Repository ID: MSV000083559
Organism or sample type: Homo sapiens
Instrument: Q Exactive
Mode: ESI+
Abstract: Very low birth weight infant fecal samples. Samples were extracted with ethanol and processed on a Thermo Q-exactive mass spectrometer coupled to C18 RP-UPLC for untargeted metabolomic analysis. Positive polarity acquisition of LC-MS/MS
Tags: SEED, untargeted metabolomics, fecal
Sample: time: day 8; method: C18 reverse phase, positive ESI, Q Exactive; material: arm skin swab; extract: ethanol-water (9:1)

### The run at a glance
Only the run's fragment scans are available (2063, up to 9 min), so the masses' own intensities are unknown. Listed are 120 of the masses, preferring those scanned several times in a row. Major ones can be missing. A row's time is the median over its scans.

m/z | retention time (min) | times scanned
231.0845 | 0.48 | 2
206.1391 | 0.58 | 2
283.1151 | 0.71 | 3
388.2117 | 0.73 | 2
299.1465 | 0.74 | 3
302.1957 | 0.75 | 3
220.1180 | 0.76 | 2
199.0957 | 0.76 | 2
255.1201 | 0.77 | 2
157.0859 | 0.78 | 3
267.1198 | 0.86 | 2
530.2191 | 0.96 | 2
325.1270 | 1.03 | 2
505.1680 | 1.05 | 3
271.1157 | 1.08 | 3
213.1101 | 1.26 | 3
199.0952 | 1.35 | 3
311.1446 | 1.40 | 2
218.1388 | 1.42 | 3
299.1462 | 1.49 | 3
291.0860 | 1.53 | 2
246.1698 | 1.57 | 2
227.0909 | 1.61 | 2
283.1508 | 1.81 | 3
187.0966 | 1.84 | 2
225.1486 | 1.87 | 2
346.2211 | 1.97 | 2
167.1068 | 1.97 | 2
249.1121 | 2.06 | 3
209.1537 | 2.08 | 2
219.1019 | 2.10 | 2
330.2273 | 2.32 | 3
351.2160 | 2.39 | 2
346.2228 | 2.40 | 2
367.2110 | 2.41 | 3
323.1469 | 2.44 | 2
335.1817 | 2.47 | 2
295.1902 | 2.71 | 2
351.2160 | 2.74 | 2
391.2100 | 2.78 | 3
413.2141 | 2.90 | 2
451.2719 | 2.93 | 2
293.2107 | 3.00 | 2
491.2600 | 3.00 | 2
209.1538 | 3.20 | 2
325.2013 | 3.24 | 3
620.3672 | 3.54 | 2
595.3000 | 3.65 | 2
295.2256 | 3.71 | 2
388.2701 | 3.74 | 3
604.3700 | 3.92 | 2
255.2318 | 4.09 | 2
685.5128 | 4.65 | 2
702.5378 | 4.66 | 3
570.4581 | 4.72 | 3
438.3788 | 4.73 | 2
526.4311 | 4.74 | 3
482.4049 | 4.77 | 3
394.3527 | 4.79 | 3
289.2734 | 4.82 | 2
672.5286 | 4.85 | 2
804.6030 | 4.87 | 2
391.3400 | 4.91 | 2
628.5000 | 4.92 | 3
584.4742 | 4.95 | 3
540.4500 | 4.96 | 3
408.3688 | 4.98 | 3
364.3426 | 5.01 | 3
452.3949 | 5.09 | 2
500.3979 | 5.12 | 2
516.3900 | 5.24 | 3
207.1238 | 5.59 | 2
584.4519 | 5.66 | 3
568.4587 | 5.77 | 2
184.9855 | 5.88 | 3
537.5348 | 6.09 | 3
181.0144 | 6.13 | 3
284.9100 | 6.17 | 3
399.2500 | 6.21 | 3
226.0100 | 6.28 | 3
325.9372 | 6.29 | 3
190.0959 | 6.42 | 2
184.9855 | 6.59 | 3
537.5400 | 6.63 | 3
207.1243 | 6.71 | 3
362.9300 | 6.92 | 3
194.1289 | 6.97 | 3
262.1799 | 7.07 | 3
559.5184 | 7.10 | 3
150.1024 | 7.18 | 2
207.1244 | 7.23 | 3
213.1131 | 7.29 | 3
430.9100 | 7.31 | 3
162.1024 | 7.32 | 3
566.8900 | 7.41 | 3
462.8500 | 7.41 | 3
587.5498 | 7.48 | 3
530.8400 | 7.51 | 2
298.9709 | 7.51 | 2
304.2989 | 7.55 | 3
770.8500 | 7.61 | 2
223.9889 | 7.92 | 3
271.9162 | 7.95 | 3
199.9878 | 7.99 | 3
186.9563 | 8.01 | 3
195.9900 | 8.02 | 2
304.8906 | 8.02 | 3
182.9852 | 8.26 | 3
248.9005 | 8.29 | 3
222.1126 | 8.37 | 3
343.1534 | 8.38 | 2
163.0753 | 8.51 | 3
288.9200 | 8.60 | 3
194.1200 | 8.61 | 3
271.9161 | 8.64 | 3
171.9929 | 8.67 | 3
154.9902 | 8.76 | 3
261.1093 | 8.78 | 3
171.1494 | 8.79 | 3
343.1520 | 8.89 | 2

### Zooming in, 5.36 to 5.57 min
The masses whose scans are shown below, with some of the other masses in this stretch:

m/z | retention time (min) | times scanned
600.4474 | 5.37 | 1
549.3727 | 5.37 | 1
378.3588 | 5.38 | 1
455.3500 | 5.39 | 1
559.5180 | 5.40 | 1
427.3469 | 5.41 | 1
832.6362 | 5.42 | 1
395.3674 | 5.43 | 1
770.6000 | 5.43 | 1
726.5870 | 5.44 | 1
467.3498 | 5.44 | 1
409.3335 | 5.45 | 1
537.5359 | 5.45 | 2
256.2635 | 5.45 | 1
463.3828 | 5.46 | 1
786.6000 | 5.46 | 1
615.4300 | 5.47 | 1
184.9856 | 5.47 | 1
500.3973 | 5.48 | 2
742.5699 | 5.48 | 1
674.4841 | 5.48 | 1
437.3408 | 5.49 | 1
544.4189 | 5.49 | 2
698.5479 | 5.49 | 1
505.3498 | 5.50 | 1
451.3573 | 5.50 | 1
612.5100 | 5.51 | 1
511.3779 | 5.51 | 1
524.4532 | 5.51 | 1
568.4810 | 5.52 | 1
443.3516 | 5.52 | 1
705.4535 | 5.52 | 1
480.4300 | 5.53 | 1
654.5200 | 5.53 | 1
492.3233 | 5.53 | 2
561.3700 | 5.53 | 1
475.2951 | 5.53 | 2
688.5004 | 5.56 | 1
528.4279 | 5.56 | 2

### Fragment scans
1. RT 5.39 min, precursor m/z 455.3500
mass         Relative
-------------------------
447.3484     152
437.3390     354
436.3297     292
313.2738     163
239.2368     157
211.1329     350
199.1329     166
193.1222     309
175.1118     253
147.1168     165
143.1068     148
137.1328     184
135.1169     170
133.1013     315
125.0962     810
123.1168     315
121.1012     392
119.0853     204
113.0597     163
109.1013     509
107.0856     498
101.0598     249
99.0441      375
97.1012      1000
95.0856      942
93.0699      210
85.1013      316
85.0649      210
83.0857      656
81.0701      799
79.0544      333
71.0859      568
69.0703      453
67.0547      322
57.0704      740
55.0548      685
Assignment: Ion formula C30H47O3+; adduct and structure open. A better scan would help confirm this. (p = 0.97).
Assigned peaks:
  55.0548 C4H7+
  57.0704 C4H9+
  67.0547 C5H7+
  69.0703 C5H9+
  71.0859 C5H11+
  79.0544 C6H7+
  81.0701 C6H9+
  83.0857 C6H11+
  85.0649 C5H9O+
  85.1013 C6H13+
  93.0699 C7H9+
  95.0856 C7H11+
  97.1012 C7H13+
  99.0441 C5H7O2+
  101.0598 C5H9O2+
  107.0856 C8H11+
  109.1013 C8H13+
  113.0597 C6H9O2+
  119.0853 C9H11+
  123.1168 C9H15+
  133.1013 C10H13+
  135.1169 C10H15+
  137.1328 C10H17+
  143.1068 C8H15O2+
  147.1168 C11H15+
  175.1118 C12H15O+
  193.1222 C12H17O2+
  199.1329 C11H19O3+
  211.1329 C12H19O3+
  239.2368 C16H31O+
  313.2738 C19H37O3+
  437.3390 C30H45O2+ (loss of H2O)

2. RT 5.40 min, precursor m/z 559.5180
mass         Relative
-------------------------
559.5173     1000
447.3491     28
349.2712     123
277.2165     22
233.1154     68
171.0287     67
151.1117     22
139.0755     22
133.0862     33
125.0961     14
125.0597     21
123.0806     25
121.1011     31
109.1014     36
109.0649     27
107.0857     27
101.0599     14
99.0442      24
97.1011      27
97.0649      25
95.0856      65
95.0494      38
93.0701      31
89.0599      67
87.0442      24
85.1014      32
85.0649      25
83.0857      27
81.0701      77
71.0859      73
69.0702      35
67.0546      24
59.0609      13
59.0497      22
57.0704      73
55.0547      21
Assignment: Best ion formula, uncertain: C34H68N2NaO2+. This ion alone may not settle the call. (p = 0.65).
Assigned peaks:
  55.0547 C4H7+
  57.0704 C4H9+
  59.0497 C3H7O+
  59.0609 C2H7N2+
  67.0546 C5H7+
  69.0702 C5H9+
  71.0859 C5H11+
  81.0701 C6H9+
  83.0857 C6H11+
  85.0649 C5H9O+
  85.1014 C6H13+
  87.0442 C4H7O2+
  93.0701 C7H9+
  95.0494 C6H7O+
  95.0856 C7H11+
  97.0649 C6H9O+
  97.1011 C7H13+
  99.0442 C5H7O2+
  101.0599 C5H9O2+
  107.0857 C8H11+
  109.0649 C7H9O+
  109.1014 C8H13+
  125.0597 C7H9O2+
  139.0755 C8H11O2+
  151.1117 C10H15O+
  277.2165 C18H29O2+
  559.5173 precursor

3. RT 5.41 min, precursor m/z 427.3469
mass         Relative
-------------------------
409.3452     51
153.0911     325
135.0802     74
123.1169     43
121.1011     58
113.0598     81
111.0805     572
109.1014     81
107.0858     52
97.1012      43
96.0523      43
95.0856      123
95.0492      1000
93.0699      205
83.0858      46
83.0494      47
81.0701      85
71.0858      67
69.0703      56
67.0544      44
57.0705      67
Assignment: Fragments with one fitting formula: 109.1014 C8H13+, 107.0858 C8H11+, 95.0856 C7H11+, 93.0699 C7H9+, 81.0701 C6H9+, 71.0858 C5H11+, 69.0703 C5H9+, 57.0705 C4H9+. Formula: undetermined. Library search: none.

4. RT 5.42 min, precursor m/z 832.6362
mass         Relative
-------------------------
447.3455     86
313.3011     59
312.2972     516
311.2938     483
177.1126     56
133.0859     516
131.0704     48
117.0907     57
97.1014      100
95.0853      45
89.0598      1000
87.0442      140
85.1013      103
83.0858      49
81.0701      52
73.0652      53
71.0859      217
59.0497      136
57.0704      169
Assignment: Ion C42H90NO14+, likely [M+NH4]+ of C42H86O14; structure open. (p = 0.81). Class: Organooxygen compounds.
Assigned peaks:
  57.0704 C4H9+
  59.0497 C3H7O+
  71.0859 C5H11+
  73.0652 C4H9O+
  81.0701 C6H9+
  83.0858 C6H11+
  85.1013 C6H13+
  87.0442 C4H7O2+
  89.0598 C4H9O2+
  95.0853 C7H11+
  97.1014 C7H13+
  117.0907 C6H13O2+
  131.0704 C6H11O3+
  133.0859 C6H13O3+
  177.1126 C8H17O4+
  311.2938 C20H39O2+
  447.3455 C28H47O4+
Possible structures for C42H86O14 [M+NH4]+ (probability):
  CCCCCCCCCCCCCCCCOCCOCCOCCOCCOCCOCCOCCOCCOCCOCCOCCOCCOCCO 46%
  not listed 54%

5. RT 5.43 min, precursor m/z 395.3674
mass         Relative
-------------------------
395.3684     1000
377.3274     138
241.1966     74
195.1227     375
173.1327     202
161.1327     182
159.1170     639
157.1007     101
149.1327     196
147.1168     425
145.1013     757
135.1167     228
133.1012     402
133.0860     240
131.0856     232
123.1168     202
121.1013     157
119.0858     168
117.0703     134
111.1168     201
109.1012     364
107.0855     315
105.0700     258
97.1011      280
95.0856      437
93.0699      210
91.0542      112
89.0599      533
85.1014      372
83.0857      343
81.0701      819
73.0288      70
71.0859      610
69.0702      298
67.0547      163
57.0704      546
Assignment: Ion C29H47+, likely [M+H-2H2O]+ of C29H50O2; structure open. (p = 0.85). Class: Steroids and steroid derivatives.
Assigned peaks:
  57.0704 C4H9+
  67.0547 C5H7+
  69.0702 C5H9+
  71.0859 C5H11+
  81.0701 C6H9+
  83.0857 C6H11+
  85.1014 C6H13+
  91.0542 C7H7+
  93.0699 C7H9+
  95.0856 C7H11+
  97.1011 C7H13+
  105.0700 C8H9+
  107.0855 C8H11+
  109.1012 C8H13+
  111.1168 C8H15+
  117.0703 C9H9+
  119.0858 C9H11+
  123.1168 C9H15+
  131.0856 C10H11+
  133.1012 C10H13+
  135.1167 C10H15+
  145.1013 C11H13+
  147.1168 C11H15+
  149.1327 C11H17+
  157.1007 C12H13+
  159.1170 C12H15+
  161.1327 C12H17+
  173.1327 C13H17+
  241.1966 C18H25+
  395.3684 precursor

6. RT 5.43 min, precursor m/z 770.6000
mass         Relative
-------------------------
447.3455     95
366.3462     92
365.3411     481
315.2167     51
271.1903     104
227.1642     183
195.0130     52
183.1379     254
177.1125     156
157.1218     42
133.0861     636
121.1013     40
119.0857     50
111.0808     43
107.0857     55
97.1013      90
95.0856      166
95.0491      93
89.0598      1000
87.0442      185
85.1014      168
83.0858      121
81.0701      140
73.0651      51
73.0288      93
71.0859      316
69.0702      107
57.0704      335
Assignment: Ion C40H84NO12+, likely [M+NH4]+ of C40H80O12; structure open. A better scan would help confirm this. (p = 0.86).
Assigned peaks:
  57.0704 C4H9+
  69.0702 C5H9+
  71.0859 C5H11+
  73.0288 C3H5O2+
  73.0651 C4H9O+
  81.0701 C6H9+
  83.0858 C6H11+
  85.1014 C6H13+
  87.0442 C4H7O2+
  89.0598 C4H9O2+
  95.0491 C6H7O+
  95.0856 C7H11+
  97.1013 C7H13+
  107.0857 C8H11+
  111.0808 C7H11O+
  119.0857 C9H11+
  133.0861 C6H13O3+
  157.1218 C9H17O2+
  177.1125 C8H17O4+
  183.1379 C11H19O2+
  195.0130 C5H7O8+
  227.1642 C13H23O3+
  271.1903 C15H27O4+
  315.2167 C17H31O5+
  365.3411 C24H45O2+
Possible structures for C40H80O12 [M+NH4]+ (probability):
  CCCCCCCCC=CCCCCCCCCOCCOCCOCCOCCOCCOCCOCCOCCOCCOCCOCCO (in silico) 16%
  not listed 84%

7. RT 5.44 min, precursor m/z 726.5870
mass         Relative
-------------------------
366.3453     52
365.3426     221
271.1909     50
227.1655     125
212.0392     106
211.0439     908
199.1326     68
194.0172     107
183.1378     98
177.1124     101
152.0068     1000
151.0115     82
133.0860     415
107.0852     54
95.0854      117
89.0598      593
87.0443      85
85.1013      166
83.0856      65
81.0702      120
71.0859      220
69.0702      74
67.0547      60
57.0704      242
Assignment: Best ion formula, uncertain: C42H80NO8+. (p = 0.60).
Assigned peaks:
  57.0704 C4H9+
  67.0547 C5H7+
  69.0702 C5H9+
  71.0859 C5H11+
  81.0702 C6H9+
  83.0856 C6H11+
  85.1013 C6H13+
  87.0443 C4H7O2+
  95.0854 C7H11+
  107.0852 C8H11+
  183.1378 C11H19O2+
  199.1326 C11H19O3+
  211.0439 C6H11O8+
  212.0392 C5H10NO8+
  227.1655 C13H23O3+
  271.1909 C15H27O4+
  365.3426 C24H45O2+

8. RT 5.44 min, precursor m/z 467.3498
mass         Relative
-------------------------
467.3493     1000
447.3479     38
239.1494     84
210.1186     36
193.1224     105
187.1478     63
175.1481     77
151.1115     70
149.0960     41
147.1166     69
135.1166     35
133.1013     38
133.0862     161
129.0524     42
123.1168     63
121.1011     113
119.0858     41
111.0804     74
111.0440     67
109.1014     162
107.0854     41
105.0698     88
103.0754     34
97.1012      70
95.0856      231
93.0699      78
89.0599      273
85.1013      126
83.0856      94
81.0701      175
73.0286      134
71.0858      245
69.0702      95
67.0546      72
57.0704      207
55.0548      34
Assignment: Best ion formula, uncertain: C29H48NaO3+. This ion alone may not settle the call. (p = 0.80).
Assigned peaks:
  55.0548 C4H7+
  57.0704 C4H9+
  67.0546 C5H7+
  69.0702 C5H9+
  71.0858 C5H11+
  73.0286 C3H5O2+
  81.0701 C6H9+
  83.0856 C6H11+
  85.1013 C6H13+
  93.0699 C7H9+
  95.0856 C7H11+
  97.1012 C7H13+
  103.0754 C5H11O2+
  105.0698 C8H9+
  107.0854 C8H11+
  109.1014 C8H13+
  111.0440 C6H7O2+
  111.0804 C7H11O+
  119.0858 C9H11+
  123.1168 C9H15+
  129.0524 C4H10NaO3+
  133.1013 C10H13+
  135.1166 C10H15+
  147.1166 C11H15+
  149.0960 C10H13O+
  151.1115 C10H15O+
  175.1481 C13H19+
  187.1478 C14H19+
  193.1224 C12H17O2+
  467.3493 precursor

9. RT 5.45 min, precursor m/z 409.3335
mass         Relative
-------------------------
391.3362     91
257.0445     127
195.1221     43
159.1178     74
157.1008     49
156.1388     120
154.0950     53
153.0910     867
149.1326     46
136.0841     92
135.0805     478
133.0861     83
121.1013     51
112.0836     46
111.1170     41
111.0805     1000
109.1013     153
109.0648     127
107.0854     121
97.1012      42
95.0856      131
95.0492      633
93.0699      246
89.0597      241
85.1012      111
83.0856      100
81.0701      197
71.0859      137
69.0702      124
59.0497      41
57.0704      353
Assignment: Ion C25H45O4+, likely [M+H]+ of C25H44O4; structure open. (p = 0.75).
Assigned peaks:
  57.0704 C4H9+
  59.0497 C3H7O+
  69.0702 C5H9+
  71.0859 C5H11+
  81.0701 C6H9+
  83.0856 C6H11+
  85.1012 C6H13+
  93.0699 C7H9+
  95.0492 C6H7O+
  95.0856 C7H11+
  97.1012 C7H13+
  107.0854 C8H11+
  109.0648 C7H9O+
  109.1013 C8H13+
  111.0805 C7H11O+
  111.1170 C8H15+
  135.0805 C9H11O+
  149.1326 C11H17+
  153.0910 C9H13O2+
  157.1008 C12H13+
  159.1178 C12H15+

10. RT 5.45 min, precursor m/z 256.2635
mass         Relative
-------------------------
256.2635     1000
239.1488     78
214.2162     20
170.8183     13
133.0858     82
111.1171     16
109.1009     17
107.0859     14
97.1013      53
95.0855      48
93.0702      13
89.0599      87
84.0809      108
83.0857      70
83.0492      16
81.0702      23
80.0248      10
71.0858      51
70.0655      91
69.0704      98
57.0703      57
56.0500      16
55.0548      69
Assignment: Best ion formula, uncertain: C16H34NO+. (p = 0.79).
Assigned peaks:
  55.0548 C4H7+
  56.0500 C3H6N+
  57.0703 C4H9+
  69.0704 C5H9+
  70.0655 C4H8N+
  71.0858 C5H11+
  81.0702 C6H9+
  83.0492 C5H7O+
  83.0857 C6H11+
  84.0809 C5H10N+
  93.0702 C7H9+
  95.0855 C7H11+
  97.1013 C7H13+
  107.0859 C8H11+
  109.1009 C8H13+
  111.1171 C8H15+
  214.2162 C13H28NO+ (loss of C3H6)
  256.2635 precursor

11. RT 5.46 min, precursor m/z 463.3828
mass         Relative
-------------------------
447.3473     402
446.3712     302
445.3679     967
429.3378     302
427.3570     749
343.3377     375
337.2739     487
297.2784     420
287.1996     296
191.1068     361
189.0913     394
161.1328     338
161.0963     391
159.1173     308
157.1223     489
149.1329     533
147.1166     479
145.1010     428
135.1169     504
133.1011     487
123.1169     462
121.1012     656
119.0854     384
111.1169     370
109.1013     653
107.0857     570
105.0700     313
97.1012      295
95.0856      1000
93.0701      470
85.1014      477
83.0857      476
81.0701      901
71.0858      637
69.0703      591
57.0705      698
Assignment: Fragments with one fitting formula: 161.1328 C12H17+, 159.1173 C12H15+, 149.1329 C11H17+, 147.1166 C11H15+, 145.1010 C11H13+, 135.1169 C10H15+, 133.1011 C10H13+, 123.1169 C9H15+, 119.0854 C9H11+, 111.1169 C8H15+, 109.1013 C8H13+, 107.0857 C8H11+, 105.0700 C8H9+, 97.1012 C7H13+, 95.0856 C7H11+, 93.0701 C7H9+, 85.1014 C6H13+, 83.0857 C6H11+, 81.0701 C6H9+, 71.0858 C5H11+, 69.0703 C5H9+, 57.0705 C4H9+. Formula: undetermined. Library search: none.

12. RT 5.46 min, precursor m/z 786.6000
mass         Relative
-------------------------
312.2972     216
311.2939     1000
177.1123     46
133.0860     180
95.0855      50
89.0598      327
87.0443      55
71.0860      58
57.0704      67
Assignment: Best ion formula, uncertain: C44H85NO8P+. A better scan would help confirm this. (p = 0.76).
Assigned peaks:
  57.0704 C4H9+
  71.0860 C5H11+
  87.0443 C4H7O2+
  95.0855 C7H11+
  311.2939 C20H39O2+

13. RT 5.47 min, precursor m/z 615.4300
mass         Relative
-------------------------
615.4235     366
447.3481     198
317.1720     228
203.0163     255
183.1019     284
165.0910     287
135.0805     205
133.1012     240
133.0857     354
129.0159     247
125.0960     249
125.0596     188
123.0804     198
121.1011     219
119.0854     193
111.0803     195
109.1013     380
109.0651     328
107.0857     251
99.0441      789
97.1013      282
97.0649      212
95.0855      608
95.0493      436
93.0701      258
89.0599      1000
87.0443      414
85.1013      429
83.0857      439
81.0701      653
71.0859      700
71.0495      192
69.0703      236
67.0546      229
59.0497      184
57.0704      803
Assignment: Fragments with one fitting formula: 133.1012 C10H13+, 119.0854 C9H11+, 109.1013 C8H13+, 107.0857 C8H11+, 97.1013 C7H13+, 95.0855 C7H11+, 93.0701 C7H9+, 89.0599 C4H9O2+, 87.0443 C4H7O2+, 85.1013 C6H13+, 83.0857 C6H11+, 81.0701 C6H9+, 71.0859 C5H11+, 69.0703 C5H9+, 67.0546 C5H7+, 59.0497 C3H7O+, 57.0704 C4H9+. Commonly read as 89.0599 (polyethylene glycol unit), though other structures fit. Formula: undetermined. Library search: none.

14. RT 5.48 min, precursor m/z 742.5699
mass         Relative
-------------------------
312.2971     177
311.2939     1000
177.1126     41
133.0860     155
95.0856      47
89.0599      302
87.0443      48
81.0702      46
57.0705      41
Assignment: [M+NH4]+ of C38H76O12; a weak lead is CCCCCCCCCCCCCCCCCC(=O)OCCOCCOCCOCCOCCOCCOCCOCCOCCOCCO or something close to it. (p = 0.66). Class: Fatty Acyls.
Assigned peaks:
  57.0705 C4H9+
  81.0702 C6H9+
  87.0443 C4H7O2+
  89.0599 C4H9O2+
  95.0856 C7H11+
  133.0860 C6H13O3+
  177.1126 C8H17O4+
  311.2939 C20H39O2+

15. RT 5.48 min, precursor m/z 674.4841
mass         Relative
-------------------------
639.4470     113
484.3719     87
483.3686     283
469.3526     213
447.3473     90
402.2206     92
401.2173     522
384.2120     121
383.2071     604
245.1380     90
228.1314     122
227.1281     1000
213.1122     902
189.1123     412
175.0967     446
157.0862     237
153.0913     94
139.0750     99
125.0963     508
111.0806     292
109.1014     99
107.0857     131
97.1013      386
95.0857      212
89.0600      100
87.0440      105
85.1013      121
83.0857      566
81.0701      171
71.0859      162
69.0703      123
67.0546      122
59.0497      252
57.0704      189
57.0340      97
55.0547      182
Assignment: Best ion formula, uncertain: C36H68NO10+.
Assigned peaks:
  55.0547 C4H7+
  57.0340 C3H5O+
  57.0704 C4H9+
  59.0497 C3H7O+
  67.0546 C5H7+
  69.0703 C5H9+
  71.0859 C5H11+
  81.0701 C6H9+
  83.0857 C6H11+
  85.1013 C6H13+
  87.0440 C4H7O2+
  95.0857 C7H11+
  97.1013 C7H13+
  107.0857 C8H11+
  109.1014 C8H13+
  111.0806 C7H11O+
  139.0750 C8H11O2+
  153.0913 C9H13O2+
  157.0862 C8H13O3+
  175.0967 C8H15O4+
  189.1123 C9H17O4+
  213.1122 C11H17O4+
  227.1281 C12H19O4+
  245.1380 C12H21O5+
  401.2173 C20H33O8+
  469.3526 C27H49O6+
  483.3686 C28H51O6+
  639.4470 C36H63O9+ (loss of H2O + NH3)

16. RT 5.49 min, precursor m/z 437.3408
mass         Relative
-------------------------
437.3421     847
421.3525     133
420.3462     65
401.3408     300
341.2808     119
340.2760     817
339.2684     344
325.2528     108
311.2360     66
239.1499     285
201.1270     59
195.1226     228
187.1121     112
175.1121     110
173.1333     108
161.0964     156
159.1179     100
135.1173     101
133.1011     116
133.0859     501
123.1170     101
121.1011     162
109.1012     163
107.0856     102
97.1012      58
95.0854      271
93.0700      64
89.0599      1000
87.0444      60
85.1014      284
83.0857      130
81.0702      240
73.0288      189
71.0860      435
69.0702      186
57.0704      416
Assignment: Best ion formula, uncertain: C30H45O2+. This ion alone may not settle the call. (p = 0.79).
Assigned peaks:
  57.0704 C4H9+
  69.0702 C5H9+
  71.0860 C5H11+
  73.0288 C3H5O2+
  81.0702 C6H9+
  83.0857 C6H11+
  85.1014 C6H13+
  87.0444 C4H7O2+
  93.0700 C7H9+
  95.0854 C7H11+
  97.1012 C7H13+
  107.0856 C8H11+
  109.1012 C8H13+
  123.1170 C9H15+
  133.1011 C10H13+
  135.1173 C10H15+
  159.1179 C12H15+
  161.0964 C11H13O+
  173.1333 C13H17+
  175.1121 C12H15O+
  187.1121 C13H15O+
  201.1270 C14H17O+
  311.2360 C22H31O+
  325.2528 C23H33O+
  339.2684 C24H35O+ (loss of C6H10O)
  340.2760 C24H36O+•
  437.3421 precursor

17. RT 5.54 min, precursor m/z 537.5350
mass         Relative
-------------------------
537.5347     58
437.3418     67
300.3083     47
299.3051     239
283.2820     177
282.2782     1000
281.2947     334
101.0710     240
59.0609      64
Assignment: [M+H]+ of C34H68N2O2; a weak lead is N-[2-(hexadecanoylamino)ethyl]hexadecanamide, CCCCCCCCCCCCCCCC(=O)NCCNC(=O)CCCCCCCCCCCCCCC or something close to it. (p = 0.66). Class: Fatty Acyls.
Assigned peaks:
  59.0609 C2H7N2+
  101.0710 C4H9N2O+
  281.2947 C18H37N2+
  282.2782 C18H36NO+
  299.3051 C18H39N2O+
  537.5347 precursor

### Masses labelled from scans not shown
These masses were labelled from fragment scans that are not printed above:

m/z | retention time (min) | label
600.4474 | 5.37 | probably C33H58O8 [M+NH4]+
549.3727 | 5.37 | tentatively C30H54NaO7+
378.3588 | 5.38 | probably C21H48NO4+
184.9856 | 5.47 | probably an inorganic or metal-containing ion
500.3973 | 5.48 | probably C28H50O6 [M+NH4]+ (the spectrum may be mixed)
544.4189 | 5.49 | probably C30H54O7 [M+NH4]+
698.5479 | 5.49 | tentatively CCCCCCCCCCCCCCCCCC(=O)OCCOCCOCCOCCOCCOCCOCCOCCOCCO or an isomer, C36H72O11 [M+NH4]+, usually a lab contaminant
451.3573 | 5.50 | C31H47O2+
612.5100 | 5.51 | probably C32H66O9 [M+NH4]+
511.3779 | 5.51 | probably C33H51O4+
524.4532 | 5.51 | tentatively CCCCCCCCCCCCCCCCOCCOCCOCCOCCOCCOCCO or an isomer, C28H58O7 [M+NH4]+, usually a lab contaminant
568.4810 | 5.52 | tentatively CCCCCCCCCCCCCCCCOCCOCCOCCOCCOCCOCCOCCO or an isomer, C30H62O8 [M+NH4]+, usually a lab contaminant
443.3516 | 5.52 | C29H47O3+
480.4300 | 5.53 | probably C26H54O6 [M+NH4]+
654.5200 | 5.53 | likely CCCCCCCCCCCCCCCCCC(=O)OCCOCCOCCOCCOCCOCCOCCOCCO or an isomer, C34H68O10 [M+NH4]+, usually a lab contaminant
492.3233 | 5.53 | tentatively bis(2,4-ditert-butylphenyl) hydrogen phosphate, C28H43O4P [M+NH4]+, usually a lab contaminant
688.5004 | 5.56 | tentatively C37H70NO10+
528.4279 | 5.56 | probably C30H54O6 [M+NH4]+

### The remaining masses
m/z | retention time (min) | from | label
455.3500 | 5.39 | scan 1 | probably C30H47O3+
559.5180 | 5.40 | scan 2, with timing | probably [M+Na]+ of the molecule that gives 537.5359 (tentatively N-[2-(hexadecanoylamino)ethyl]hexadecanamide or an isomer), usually a lab contaminant
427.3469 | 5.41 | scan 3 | not assigned
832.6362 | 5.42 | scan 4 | probably C42H86O14 [M+NH4]+
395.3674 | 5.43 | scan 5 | probably C29H50O2 [M+H-2H2O]+
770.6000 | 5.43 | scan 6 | probably C40H80O12 [M+NH4]+
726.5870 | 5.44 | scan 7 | tentatively C42H80NO8+
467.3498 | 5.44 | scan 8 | tentatively C29H48NaO3+
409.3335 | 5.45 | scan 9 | probably C25H44O4 [M+H]+
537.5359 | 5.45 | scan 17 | tentatively N-[2-(hexadecanoylamino)ethyl]hexadecanamide or an isomer, C34H68N2O2 [M+H]+, usually a lab contaminant
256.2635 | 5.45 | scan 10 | tentatively C16H34NO+
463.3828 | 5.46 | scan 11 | not assigned
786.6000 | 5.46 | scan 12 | tentatively C44H85NO8P+
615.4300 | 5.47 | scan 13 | not assigned
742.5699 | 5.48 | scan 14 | tentatively CCCCCCCCCCCCCCCCCC(=O)OCCOCCOCCOCCOCCOCCOCCOCCOCCOCCO or an isomer, C38H76O12 [M+NH4]+, usually a lab contaminant
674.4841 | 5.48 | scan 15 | tentatively C36H68NO10+
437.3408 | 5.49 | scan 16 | tentatively C30H45O2+
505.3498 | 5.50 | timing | probably [M+Na]+ of the molecule that gives 500.3973 (C28H50O6)
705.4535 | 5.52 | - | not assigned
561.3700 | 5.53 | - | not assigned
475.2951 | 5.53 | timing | probably [M+H]+ of the molecule that gives 492.3233 (C28H43O4P), usually a lab contaminant

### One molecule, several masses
- At 5.45 min, 2 masses probably come from one molecule, tentatively N-[2-(hexadecanoylamino)ethyl]hexadecanamide or an isomer (C34H68N2O2), usually a lab contaminant: 537.5359 [M+H]+ and 559.5180 [M+Na]+.
- At 5.48 min, 2 masses probably come from one molecule, C28H50O6: 500.3973 [M+NH4]+ and 505.3498 [M+Na]+.
- At 5.53 min, 2 masses probably come from one molecule, tentatively bis(2,4-ditert-butylphenyl) hydrogen phosphate (C28H43O4P), usually a lab contaminant: 492.3233 [M+NH4]+ and 475.2951 [M+H]+.